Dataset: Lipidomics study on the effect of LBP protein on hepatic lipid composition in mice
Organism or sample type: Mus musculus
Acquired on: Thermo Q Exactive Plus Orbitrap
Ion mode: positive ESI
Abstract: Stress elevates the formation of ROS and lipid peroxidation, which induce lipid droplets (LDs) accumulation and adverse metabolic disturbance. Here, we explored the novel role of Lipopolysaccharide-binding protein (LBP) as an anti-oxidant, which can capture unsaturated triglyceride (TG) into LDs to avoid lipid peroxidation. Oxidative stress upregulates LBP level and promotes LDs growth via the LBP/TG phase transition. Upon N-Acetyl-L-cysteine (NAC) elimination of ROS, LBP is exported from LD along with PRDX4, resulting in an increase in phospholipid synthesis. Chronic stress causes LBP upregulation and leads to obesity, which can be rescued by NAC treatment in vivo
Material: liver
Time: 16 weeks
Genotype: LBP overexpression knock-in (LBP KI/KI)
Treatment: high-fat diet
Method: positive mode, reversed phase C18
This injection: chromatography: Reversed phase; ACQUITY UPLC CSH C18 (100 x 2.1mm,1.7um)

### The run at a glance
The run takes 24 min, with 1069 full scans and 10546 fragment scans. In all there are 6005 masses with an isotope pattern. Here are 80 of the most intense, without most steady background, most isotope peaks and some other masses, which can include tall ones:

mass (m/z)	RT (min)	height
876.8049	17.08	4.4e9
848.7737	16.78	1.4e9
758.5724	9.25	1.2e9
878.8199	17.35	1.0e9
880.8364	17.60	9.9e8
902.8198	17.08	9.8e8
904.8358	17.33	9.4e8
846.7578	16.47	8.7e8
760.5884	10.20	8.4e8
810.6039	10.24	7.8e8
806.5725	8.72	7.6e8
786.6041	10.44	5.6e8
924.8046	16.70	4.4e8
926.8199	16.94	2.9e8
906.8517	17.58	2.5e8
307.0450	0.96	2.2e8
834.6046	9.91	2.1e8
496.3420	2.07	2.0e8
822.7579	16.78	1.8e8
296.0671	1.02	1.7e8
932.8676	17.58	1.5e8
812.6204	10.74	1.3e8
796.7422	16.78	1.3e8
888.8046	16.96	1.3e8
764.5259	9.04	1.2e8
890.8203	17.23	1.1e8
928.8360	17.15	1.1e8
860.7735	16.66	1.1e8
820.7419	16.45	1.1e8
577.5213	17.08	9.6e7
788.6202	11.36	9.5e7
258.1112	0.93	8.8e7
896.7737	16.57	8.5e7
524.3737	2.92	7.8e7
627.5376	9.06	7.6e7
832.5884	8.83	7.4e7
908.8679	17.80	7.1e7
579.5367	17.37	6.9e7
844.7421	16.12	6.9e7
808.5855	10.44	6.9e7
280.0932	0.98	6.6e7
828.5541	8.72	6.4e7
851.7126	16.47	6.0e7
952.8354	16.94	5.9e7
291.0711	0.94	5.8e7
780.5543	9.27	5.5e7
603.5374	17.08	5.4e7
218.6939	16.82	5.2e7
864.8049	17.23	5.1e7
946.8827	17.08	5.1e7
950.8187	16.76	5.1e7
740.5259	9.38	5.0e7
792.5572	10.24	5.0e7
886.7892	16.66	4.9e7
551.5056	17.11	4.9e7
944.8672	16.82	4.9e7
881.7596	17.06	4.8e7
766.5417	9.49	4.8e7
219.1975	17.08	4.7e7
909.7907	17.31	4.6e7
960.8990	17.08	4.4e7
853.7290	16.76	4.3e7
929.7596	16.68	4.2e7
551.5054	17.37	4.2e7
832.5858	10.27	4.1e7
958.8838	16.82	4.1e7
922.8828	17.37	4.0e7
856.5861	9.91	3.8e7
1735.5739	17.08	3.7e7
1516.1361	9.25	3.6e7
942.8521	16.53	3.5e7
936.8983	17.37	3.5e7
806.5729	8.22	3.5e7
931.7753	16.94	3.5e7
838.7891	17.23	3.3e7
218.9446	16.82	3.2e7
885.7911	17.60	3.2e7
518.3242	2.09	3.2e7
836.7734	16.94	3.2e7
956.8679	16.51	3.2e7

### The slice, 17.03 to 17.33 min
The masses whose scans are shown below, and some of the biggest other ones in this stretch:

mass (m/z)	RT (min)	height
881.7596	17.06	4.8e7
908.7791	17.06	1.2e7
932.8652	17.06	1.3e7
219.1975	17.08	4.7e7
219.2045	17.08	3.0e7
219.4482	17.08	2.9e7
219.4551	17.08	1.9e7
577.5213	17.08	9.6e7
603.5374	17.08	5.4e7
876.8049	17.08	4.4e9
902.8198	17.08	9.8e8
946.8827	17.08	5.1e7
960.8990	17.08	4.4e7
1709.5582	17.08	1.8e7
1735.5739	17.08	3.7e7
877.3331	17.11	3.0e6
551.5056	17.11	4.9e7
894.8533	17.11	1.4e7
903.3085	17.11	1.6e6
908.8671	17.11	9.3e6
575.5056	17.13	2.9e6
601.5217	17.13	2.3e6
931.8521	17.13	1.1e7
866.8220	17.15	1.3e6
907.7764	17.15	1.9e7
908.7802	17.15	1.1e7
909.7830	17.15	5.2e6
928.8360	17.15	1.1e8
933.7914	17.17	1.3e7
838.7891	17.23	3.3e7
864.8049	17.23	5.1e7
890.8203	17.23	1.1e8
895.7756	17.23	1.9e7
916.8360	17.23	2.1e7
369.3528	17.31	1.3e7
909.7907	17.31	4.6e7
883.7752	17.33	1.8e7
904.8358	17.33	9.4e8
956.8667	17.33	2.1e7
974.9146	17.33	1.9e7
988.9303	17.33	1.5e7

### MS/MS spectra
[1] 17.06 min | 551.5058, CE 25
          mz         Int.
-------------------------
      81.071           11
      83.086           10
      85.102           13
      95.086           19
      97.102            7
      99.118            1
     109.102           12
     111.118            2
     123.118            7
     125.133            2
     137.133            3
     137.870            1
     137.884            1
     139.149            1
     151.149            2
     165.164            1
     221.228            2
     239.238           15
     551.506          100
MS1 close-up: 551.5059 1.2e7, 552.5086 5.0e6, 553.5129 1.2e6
Composition C35H67O4+; not identified further. Estimated probability 1.00. Class: Glycerolipids.
Peak formulas, by exact mass: 81.071: C6H9+; 83.086: C6H11+; 85.102: C6H13+; 95.086: C7H11+; 97.102: C7H13+; 99.118: C7H15+; 109.102: C8H13+; 111.118: C8H15+; 123.118: C9H15+; 125.133: C9H17+; 137.133: C10H17+; 139.149: C10H19+; 151.149: C11H19+; 165.164: C12H21+; 221.228: C16H29+; 239.238: C16H31O+; 551.506: C35H67O4+ precursor

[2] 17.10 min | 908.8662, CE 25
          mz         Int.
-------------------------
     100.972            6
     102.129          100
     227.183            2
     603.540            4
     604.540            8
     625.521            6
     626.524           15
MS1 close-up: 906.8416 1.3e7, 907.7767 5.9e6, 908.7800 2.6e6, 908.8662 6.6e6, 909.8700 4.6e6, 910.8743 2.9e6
Tentative composition C57H114NO6+. Estimated probability 0.66.

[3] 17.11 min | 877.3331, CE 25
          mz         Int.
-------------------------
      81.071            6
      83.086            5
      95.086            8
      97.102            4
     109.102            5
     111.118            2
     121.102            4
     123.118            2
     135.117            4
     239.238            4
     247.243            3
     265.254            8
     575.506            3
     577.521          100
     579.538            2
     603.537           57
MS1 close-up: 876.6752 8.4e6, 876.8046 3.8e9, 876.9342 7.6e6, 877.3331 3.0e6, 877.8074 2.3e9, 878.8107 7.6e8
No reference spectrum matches. No confident formula. Small ions: 109.102 C8H13+, 95.086 C7H11+, 81.071 C6H9+. The spectrum may be mixed.

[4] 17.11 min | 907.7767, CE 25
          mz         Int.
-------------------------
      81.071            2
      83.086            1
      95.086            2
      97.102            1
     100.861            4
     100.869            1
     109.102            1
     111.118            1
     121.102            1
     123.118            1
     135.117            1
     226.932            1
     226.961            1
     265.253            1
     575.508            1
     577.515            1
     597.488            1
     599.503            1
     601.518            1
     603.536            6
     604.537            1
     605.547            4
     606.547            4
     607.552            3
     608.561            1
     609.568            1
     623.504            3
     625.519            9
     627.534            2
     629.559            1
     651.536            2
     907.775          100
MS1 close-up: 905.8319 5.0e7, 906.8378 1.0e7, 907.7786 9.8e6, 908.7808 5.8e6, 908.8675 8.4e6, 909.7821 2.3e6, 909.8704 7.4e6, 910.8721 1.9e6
Composition C57H104NaO6+; not identified further.

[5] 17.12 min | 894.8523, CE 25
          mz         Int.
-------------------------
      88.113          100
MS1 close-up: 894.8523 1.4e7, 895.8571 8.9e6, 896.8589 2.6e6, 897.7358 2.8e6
Tentative composition C56H112NO6+. A better scan would help confirm this. Estimated probability 0.85.

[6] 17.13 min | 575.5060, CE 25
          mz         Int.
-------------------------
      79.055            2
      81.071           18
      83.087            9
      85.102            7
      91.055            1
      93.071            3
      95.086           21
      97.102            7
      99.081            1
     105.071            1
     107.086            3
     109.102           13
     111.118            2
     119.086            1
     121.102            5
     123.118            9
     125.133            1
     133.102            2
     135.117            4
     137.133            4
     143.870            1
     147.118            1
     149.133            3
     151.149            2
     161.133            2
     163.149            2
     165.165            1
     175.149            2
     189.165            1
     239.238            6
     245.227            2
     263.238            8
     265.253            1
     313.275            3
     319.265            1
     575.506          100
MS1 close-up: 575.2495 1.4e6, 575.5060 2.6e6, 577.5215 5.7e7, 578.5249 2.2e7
Ion C37H67O4+, likely [M+H-H2O]+ of C37H68O5; structure open. Estimated probability 0.91. Class: Glycerolipids.
Peak formulas, by exact mass: 79.055: C6H7+; 81.071: C6H9+; 83.087: C6H11+; 85.102: C6H13+; 91.055: C7H7+; 93.071: C7H9+; 95.086: C7H11+; 97.102: C7H13+; 99.081: C6H11O+; 105.071: C8H9+; 107.086: C8H11+; 109.102: C8H13+; 111.118: C8H15+; 119.086: C9H11+; 121.102: C9H13+; 123.118: C9H15+; 133.102: C10H13+; 135.117: C10H15+; 137.133: C10H17+; 147.118: C11H15+; 149.133: C11H17+; 151.149: C11H19+; 161.133: C12H17+; 163.149: C12H19+; 165.165: C12H21+; 175.149: C13H19+; 189.165: C14H21+; 319.265: C21H35O2+; 575.506: C37H67O4+ precursor

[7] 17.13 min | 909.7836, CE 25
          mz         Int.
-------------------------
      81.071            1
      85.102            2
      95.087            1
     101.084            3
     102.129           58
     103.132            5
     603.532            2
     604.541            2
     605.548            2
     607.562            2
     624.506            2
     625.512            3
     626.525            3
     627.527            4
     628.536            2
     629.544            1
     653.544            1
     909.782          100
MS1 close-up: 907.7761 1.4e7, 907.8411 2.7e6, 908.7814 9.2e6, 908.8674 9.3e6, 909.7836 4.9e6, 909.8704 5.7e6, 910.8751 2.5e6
Composition C57H104NaO6+; not identified further. The selected precursor is its M+2 isotope peak. The spectrum may be mixed.

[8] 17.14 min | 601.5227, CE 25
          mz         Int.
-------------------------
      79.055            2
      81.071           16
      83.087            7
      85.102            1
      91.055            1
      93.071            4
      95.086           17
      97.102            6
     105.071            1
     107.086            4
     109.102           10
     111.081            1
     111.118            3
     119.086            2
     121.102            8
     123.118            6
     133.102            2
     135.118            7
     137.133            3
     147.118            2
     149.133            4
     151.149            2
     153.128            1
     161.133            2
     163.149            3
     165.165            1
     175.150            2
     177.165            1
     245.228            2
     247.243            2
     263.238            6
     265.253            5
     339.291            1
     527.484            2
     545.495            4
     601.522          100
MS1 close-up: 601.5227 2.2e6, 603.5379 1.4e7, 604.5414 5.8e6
Ion C39H69O4+, likely [M+H-H2O]+ of C39H70O5; structure open. Estimated probability 0.94. Class: Glycerolipids.
Peak formulas, by exact mass: 79.055: C6H7+; 81.071: C6H9+; 83.087: C6H11+; 85.102: C6H13+; 91.055: C7H7+; 93.071: C7H9+; 95.086: C7H11+; 97.102: C7H13+; 105.071: C8H9+; 107.086: C8H11+; 109.102: C8H13+; 111.081: C7H11O+; 111.118: C8H15+; 119.086: C9H11+; 121.102: C9H13+; 123.118: C9H15+; 133.102: C10H13+; 135.118: C10H15+; 137.133: C10H17+; 147.118: C11H15+; 149.133: C11H17+; 151.149: C11H19+; 153.128: C10H17O+; 161.133: C12H17+; 163.149: C12H19+; 165.165: C12H21+; 175.150: C13H19+; 177.165: C13H21+; 245.228: C18H29+; 601.522: C39H69O4+ precursor

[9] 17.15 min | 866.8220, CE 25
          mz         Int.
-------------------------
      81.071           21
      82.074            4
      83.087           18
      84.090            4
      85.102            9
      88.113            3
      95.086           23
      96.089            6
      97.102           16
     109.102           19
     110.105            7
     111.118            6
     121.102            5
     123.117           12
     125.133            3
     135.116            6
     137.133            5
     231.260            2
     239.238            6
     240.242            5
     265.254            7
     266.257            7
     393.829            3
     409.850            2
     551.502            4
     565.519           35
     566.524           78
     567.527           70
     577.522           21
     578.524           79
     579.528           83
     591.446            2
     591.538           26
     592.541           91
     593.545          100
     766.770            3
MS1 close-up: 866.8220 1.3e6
Tentative composition C54H108NO6+. Estimated probability 0.79. Class: Glycerolipids. A better scan would help confirm this.
Peak formulas, by exact mass: 81.071: C6H9+; 83.087: C6H11+; 85.102: C6H13+; 95.086: C7H11+; 97.102: C7H13+; 109.102: C8H13+; 111.118: C8H15+; 121.102: C9H13+; 123.117: C9H15+; 137.133: C10H17+; 239.238: C16H31O+; 265.254: C18H33O+

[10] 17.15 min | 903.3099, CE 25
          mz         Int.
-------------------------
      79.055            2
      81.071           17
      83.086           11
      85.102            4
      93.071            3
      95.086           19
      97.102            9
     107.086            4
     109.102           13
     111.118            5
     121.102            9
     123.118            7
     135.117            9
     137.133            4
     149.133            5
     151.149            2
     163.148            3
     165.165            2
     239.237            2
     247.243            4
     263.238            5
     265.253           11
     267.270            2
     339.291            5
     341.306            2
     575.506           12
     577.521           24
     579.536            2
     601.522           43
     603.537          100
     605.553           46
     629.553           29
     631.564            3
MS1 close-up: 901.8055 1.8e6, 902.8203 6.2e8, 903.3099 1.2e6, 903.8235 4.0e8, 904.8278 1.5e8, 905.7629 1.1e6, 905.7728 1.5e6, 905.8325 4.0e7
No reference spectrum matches. No confident formula. Small ions: 135.117 C10H15+, 123.118 C9H15+, 121.102 C9H13+, 109.102 C8H13+, 97.102 C7H13+, 95.086 C7H11+, 83.086 C6H11+, 81.071 C6H9+. The spectrum may be mixed.

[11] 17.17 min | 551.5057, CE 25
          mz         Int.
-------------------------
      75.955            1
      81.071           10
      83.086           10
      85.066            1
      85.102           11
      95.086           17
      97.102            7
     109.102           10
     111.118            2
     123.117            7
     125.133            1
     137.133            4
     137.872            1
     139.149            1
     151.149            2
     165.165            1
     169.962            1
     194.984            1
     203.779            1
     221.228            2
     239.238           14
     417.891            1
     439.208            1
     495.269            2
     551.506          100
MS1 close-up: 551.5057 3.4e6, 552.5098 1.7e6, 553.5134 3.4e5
Composition C35H67O4+; not identified further. Estimated probability 1.00. Class: Glycerolipids.
Peak formulas, by exact mass: 81.071: C6H9+; 83.086: C6H11+; 85.066: C5H9O+; 85.102: C6H13+; 95.086: C7H11+; 97.102: C7H13+; 109.102: C8H13+; 111.118: C8H15+; 123.117: C9H15+; 125.133: C9H17+; 137.133: C10H17+; 139.149: C10H19+; 151.149: C11H19+; 165.165: C12H21+; 221.228: C16H29+; 239.238: C16H31O+; 551.506: C35H67O4+ precursor

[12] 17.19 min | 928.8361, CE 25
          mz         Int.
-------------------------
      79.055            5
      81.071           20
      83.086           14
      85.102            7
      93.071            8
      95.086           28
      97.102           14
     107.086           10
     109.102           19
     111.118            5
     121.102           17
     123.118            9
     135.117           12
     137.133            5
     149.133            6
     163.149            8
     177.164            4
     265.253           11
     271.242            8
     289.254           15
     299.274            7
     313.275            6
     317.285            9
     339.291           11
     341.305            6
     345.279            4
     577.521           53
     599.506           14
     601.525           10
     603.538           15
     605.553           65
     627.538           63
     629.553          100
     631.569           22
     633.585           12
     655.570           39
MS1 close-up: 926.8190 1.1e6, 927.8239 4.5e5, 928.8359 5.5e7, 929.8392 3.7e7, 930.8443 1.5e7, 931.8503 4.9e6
triacylglycerol; TG 56:4; C59H106O6; [M+NH4]+.
Peak formulas, by exact mass: 79.055: C6H7+; 81.071: C6H9+; 83.086: C6H11+; 85.102: C6H13+; 93.071: C7H9+; 95.086: C7H11+; 97.102: C7H13+; 107.086: C8H11+; 109.102: C8H13+; 111.118: C8H15+; 121.102: C9H13+; 123.118: C9H15+; 135.117: C10H15+; 137.133: C10H17+; 149.133: C11H17+; 163.149: C12H19+; 177.164: C13H21+; 289.254: C20H33O+; 339.291: C21H39O3+; 601.525: C39H69O4+; 603.538: C39H71O4+; 605.553: C39H73O4+; 627.538: C41H71O4+; 629.553: C41H73O4+; 631.569: C41H75O4+; 633.585: C41H77O4+; 655.570: C43H75O4+

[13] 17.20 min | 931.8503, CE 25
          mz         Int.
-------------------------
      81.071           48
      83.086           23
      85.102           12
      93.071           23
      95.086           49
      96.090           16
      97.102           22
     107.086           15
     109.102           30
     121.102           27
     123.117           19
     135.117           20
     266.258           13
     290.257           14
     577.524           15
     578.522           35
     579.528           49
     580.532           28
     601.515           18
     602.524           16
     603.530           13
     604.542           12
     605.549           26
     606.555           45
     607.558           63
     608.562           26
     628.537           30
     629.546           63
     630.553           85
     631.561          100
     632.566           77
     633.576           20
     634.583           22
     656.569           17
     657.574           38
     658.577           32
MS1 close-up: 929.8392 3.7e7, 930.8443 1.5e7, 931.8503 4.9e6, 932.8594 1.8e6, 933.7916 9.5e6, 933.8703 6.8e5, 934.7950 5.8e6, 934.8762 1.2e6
Composition C58H111N2O6+; not identified further. Another ion of the same compound would help confirm this. Estimated probability 0.91.
Peak formulas, by exact mass: 81.071: C6H9+; 83.086: C6H11+; 85.102: C6H13+; 93.071: C7H9+; 95.086: C7H11+; 97.102: C7H13+; 107.086: C8H11+; 109.102: C8H13+; 121.102: C9H13+; 123.117: C9H15+; 135.117: C10H15+; 577.524: C37H69O4+; 605.549: C34H73N2O6+; 630.553: C40H72NO4+; 631.561: C40H73NO4+•; 632.566: C40H74NO4+; 633.576: C40H75NO4+•; 634.583: C40H76NO4+; 657.574: C42H75NO4+•

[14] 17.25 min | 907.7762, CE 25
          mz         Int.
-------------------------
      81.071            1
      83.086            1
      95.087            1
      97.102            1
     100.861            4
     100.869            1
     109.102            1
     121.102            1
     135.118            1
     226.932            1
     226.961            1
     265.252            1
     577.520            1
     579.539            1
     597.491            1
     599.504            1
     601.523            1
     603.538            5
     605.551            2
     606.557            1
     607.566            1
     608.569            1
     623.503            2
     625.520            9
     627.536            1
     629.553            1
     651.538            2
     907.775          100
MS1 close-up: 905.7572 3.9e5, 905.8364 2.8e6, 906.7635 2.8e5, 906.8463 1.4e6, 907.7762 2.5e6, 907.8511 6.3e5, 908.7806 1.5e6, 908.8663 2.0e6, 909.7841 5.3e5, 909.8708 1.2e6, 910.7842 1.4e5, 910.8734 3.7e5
Tentative composition C57H104NaO6+.
Peak formulas, by exact mass: 81.071: C6H9+; 83.086: C6H11+; 95.087: C7H11+; 97.102: C7H13+; 109.102: C8H13+; 121.102: C9H13+; 135.118: C10H15+; 265.252: C16H34NaO+; 577.520: C35H70NaO4+; 599.504: C37H68NaO4+; 605.551: C37H74NaO4+; 607.566: C37H76NaO4+; 625.520: C39H70NaO4+; 627.536: C39H72NaO4+; 651.538: C41H72NaO4+; 907.775: C57H104NaO6+ precursor

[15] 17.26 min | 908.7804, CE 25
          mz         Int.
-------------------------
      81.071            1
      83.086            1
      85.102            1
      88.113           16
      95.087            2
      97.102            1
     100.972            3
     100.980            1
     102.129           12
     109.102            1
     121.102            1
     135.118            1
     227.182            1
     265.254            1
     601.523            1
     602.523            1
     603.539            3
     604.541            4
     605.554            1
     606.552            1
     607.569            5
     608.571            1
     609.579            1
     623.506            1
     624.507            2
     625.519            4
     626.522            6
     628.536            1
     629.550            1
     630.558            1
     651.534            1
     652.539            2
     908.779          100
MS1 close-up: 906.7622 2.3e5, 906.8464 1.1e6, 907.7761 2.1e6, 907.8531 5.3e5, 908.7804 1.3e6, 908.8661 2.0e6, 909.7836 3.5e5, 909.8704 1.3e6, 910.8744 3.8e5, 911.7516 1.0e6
Composition C57H104NaO6+; not identified further. The selected precursor is its M+1 isotope peak. The spectrum may be mixed.

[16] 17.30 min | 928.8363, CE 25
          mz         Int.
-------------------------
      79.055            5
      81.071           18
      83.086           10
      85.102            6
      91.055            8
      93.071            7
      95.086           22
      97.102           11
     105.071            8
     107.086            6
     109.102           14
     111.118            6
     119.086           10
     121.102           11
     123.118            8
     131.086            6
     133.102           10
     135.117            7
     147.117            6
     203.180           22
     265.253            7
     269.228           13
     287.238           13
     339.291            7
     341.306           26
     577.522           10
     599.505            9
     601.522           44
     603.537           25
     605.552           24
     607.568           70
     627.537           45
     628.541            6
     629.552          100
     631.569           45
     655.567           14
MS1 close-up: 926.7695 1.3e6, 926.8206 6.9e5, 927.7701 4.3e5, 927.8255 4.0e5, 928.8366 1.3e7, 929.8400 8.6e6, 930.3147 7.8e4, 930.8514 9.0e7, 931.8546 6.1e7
[M+NH4]+ of TG 56:4, C59H106O6 (rule-based lipid annotation).
Peak formulas, by exact mass: 79.055: C6H7+; 81.071: C6H9+; 83.086: C6H11+; 85.102: C6H13+; 91.055: C7H7+; 93.071: C7H9+; 95.086: C7H11+; 97.102: C7H13+; 105.071: C8H9+; 107.086: C8H11+; 109.102: C8H13+; 111.118: C8H15+; 119.086: C9H11+; 121.102: C9H13+; 123.118: C9H15+; 131.086: C10H11+; 133.102: C10H13+; 135.117: C10H15+; 147.117: C11H15+; 203.180: C15H23+; 577.522: C37H69O4+; 603.537: C39H71O4+; 627.537: C41H71O4+

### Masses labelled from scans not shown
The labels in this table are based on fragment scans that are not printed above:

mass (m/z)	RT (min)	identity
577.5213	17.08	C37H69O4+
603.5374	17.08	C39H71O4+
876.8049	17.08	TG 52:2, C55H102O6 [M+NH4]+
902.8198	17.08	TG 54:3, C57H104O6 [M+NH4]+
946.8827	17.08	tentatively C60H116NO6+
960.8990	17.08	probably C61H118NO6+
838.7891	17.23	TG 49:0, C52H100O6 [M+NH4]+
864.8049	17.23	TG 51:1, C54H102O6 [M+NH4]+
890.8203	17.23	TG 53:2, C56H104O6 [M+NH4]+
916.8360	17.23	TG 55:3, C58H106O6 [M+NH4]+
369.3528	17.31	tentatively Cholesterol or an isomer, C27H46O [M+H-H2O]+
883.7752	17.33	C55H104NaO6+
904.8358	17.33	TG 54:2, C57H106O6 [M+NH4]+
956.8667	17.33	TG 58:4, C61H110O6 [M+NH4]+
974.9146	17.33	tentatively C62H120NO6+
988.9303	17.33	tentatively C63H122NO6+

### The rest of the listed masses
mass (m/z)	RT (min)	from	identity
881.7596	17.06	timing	probably [M+Na]+ of the molecule that gives 876.8049 (TG 52:2)
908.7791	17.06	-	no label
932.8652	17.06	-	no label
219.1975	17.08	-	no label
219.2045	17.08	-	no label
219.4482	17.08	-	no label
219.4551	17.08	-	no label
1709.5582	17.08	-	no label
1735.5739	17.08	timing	probably [2M+NH4]+ of the molecule that gives 876.8049 (TG 52:2)
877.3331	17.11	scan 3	no label
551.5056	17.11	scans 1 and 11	C35H67O4+
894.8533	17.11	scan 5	tentatively C56H112NO6+
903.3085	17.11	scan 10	no label
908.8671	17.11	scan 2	tentatively C57H114NO6+
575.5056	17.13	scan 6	probably C37H68O5 [M+H-H2O]+
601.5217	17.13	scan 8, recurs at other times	probably C39H70O5 [M+H-H2O]+ (perhaps background, or a peak's tail)
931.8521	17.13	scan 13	probably C58H111N2O6+
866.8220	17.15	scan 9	tentatively C54H108NO6+
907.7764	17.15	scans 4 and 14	probably C57H104NaO6+
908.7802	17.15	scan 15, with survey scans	probably an isotope peak of 907.7764
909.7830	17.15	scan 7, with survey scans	probably an isotope peak of 907.7764
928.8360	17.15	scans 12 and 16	TG 56:4, C59H106O6 [M+NH4]+
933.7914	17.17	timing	probably [M+Na]+ of the molecule that gives 928.8360 (TG 56:4)
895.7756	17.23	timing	probably [M+Na]+ of the molecule that gives 890.8203 (TG 53:2)
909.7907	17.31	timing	probably [M+Na]+ of the molecule that gives 904.8358 (TG 54:2)

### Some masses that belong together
- At 17.08 min, 3 masses probably come from one molecule, TG 52:2 (C55H102O6): 876.8049 [M+NH4]+, 881.7596 [M+Na]+ and 1735.5739 [2M+NH4]+.
- At 17.15 min, 2 masses probably come from one molecule, TG 56:4 (C59H106O6): 928.8360 [M+NH4]+ and 933.7914 [M+Na]+.
- At 17.23 min, 2 masses probably come from one molecule, TG 53:2 (C56H104O6): 890.8203 [M+NH4]+ and 895.7756 [M+Na]+.
- At 17.33 min, 2 masses probably come from one molecule, TG 54:2 (C57H106O6): 904.8358 [M+NH4]+ and 909.7907 [M+Na]+.